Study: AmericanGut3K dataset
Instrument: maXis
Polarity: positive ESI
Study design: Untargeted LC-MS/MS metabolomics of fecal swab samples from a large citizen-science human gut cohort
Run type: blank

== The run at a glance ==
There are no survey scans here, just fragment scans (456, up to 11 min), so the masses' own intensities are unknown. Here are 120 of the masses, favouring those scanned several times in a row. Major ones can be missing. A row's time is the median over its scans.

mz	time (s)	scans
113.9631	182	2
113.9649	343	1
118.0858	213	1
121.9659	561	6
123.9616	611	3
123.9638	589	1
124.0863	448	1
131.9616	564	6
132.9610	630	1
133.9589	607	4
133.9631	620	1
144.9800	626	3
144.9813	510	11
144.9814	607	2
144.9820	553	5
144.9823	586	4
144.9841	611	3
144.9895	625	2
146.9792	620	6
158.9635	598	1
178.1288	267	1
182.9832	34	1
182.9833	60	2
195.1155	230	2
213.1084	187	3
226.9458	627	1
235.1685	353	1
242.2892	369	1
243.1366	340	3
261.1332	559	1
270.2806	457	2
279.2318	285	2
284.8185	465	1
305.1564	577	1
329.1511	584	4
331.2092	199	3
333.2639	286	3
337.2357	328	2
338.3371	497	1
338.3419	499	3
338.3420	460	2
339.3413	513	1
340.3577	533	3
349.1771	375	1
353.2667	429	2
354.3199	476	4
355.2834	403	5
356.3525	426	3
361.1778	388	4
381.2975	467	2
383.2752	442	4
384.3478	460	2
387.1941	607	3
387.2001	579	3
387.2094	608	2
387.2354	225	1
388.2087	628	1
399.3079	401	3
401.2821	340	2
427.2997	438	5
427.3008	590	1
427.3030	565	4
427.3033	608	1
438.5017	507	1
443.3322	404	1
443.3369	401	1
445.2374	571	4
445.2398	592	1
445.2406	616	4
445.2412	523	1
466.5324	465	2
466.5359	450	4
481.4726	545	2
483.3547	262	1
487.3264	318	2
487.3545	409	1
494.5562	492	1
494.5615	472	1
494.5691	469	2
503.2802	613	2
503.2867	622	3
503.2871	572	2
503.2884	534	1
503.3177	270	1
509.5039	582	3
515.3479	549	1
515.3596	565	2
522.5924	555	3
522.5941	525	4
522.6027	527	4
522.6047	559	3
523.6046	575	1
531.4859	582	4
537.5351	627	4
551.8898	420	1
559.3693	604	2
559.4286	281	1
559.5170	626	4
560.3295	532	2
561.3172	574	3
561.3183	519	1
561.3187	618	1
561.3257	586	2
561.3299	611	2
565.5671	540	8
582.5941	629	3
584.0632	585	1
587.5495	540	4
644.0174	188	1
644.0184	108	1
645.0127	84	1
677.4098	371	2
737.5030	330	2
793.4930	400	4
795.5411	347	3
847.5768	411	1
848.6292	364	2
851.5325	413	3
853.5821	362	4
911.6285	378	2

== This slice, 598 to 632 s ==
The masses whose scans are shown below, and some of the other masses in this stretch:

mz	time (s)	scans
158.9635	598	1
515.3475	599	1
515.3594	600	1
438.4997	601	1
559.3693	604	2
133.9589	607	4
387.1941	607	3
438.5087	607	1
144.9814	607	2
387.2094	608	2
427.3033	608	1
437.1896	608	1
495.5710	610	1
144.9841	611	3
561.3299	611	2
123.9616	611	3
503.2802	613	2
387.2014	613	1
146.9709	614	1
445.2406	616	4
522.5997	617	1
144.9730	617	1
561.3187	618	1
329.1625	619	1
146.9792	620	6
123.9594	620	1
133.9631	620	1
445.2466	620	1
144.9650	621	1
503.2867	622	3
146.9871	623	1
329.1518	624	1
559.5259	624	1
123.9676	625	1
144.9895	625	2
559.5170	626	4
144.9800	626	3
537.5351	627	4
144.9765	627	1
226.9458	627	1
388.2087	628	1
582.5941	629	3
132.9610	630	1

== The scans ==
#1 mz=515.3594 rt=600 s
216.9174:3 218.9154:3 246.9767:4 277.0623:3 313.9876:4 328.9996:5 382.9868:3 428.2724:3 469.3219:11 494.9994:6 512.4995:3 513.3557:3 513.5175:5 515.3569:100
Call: Ion formula probably C28H51O8+. This scan alone may not settle the call.

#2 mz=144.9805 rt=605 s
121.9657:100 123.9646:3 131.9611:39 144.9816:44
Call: Reads as inorganic or metal-containing ion. Estimated probability 0.80.

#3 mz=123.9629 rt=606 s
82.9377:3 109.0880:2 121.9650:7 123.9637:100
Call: Reads as inorganic or metal-containing ion. Estimated probability 0.80.

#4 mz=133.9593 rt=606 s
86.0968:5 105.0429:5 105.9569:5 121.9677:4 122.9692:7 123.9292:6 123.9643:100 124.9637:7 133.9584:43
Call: Reads as inorganic or metal-containing ion. Estimated probability 0.80.

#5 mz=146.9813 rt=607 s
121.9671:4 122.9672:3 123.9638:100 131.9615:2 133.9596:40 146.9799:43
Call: Reads as inorganic or metal-containing ion. Estimated probability 0.80.

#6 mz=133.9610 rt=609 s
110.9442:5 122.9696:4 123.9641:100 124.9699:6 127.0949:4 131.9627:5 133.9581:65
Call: Reads as inorganic or metal-containing ion. Estimated probability 0.80.

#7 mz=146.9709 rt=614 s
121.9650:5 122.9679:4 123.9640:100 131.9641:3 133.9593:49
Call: Reads as inorganic or metal-containing ion. Estimated probability 0.80.

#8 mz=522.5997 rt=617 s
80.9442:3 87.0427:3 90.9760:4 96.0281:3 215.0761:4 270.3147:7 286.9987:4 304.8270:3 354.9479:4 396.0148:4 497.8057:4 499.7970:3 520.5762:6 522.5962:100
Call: Ion formula probably C36H76N+. This scan alone may not settle the call.

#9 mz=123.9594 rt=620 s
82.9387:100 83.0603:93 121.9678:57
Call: Reads as inorganic or metal-containing ion. This scan alone may not settle the call. Estimated probability 0.55.

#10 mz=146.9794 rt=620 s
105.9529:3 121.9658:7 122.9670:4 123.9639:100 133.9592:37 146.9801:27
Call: Reads as inorganic or metal-containing ion. Estimated probability 0.80.

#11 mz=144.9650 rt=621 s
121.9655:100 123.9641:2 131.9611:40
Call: Reads as inorganic or metal-containing ion. Estimated probability 0.80.

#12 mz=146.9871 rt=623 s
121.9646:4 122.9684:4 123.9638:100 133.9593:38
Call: Reads as inorganic or metal-containing ion. Estimated probability 0.80.

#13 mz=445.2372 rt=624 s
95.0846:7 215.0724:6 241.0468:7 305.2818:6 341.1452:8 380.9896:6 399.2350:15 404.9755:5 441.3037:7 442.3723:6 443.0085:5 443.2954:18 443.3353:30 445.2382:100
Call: No annotation.

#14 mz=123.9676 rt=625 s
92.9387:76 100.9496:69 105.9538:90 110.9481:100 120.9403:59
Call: Reads as inorganic or metal-containing ion. This scan alone may not settle the call. Estimated probability 0.56.

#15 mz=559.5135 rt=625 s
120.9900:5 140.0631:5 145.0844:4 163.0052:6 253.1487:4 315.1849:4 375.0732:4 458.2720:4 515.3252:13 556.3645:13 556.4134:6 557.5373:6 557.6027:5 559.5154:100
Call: Ion formula probably C34H68N2NaO2+. Another ion of the same compound would help confirm this.

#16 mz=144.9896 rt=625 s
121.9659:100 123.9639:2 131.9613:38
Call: Reads as inorganic or metal-containing ion. This scan alone may not settle the call. Estimated probability 0.62.

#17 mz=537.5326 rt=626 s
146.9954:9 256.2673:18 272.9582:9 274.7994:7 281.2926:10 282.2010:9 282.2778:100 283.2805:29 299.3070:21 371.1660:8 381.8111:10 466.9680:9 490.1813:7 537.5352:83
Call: [M+H]+ of C34H68N2O2; a weak lead is N-[2-(hexadecanoylamino)ethyl]hexadecanamide, CCCCCCCCCCCCCCCC(=O)NCCNC(=O)CCCCCCCCCCCCCCC or something close to it. This scan alone may not settle the call. Estimated probability 0.57.
Annotated peaks:
- 537.5352 C34H69N2O2+ precursor
- 299.3070 C18H39N2O+
- 282.2778 C18H36NO+

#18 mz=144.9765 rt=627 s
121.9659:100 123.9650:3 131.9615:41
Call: Reads as inorganic or metal-containing ion. Estimated probability 0.80.

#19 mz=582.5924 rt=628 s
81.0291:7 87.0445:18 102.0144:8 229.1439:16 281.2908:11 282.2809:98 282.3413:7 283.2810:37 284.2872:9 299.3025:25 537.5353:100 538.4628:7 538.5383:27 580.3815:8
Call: Ion formula probably C36H76N3O2+. This scan alone may not settle the call.

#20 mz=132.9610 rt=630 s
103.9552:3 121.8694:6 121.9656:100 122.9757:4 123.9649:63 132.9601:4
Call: Reads as inorganic or metal-containing ion. Estimated probability 0.80.

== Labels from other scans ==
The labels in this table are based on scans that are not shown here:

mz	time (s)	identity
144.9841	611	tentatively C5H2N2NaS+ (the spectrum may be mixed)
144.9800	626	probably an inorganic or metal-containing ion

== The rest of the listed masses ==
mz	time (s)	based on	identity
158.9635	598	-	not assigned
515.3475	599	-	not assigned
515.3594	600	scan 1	tentatively C28H51O8+
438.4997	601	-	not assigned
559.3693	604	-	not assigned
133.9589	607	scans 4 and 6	probably an inorganic or metal-containing ion
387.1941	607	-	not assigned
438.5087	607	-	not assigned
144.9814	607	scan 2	probably an inorganic or metal-containing ion
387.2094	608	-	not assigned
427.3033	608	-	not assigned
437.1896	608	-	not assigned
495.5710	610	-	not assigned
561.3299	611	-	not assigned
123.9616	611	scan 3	probably an inorganic or metal-containing ion
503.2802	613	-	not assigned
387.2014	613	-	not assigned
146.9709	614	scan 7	probably an inorganic or metal-containing ion
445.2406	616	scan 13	not assigned
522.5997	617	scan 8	tentatively C36H76N+
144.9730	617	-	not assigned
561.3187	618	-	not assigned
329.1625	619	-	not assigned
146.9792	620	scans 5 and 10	probably an inorganic or metal-containing ion
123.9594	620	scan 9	probably an inorganic or metal-containing ion
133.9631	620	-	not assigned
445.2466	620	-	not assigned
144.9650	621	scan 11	probably an inorganic or metal-containing ion
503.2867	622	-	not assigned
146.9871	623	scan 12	probably an inorganic or metal-containing ion
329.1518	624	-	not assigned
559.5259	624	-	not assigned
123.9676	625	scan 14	probably an inorganic or metal-containing ion
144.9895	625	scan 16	probably an inorganic or metal-containing ion
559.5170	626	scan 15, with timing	probably [M+Na]+ of the molecule that gives 537.5351 (tentatively N-[2-(hexadecanoylamino)ethyl]hexadecanamide or an isomer), usually a lab contaminant
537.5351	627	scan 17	tentatively N-[2-(hexadecanoylamino)ethyl]hexadecanamide or an isomer, C34H68N2O2 [M+H]+, usually a lab contaminant
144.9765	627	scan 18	probably an inorganic or metal-containing ion
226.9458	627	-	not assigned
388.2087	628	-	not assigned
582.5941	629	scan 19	tentatively C36H76N3O2+
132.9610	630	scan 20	probably an inorganic or metal-containing ion

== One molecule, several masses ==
- At 627 s, 2 masses probably come from one molecule, tentatively N-[2-(hexadecanoylamino)ethyl]hexadecanamide or an isomer (C34H68N2O2), usually a lab contaminant: 537.5351 [M+H]+ and 559.5170 [M+Na]+.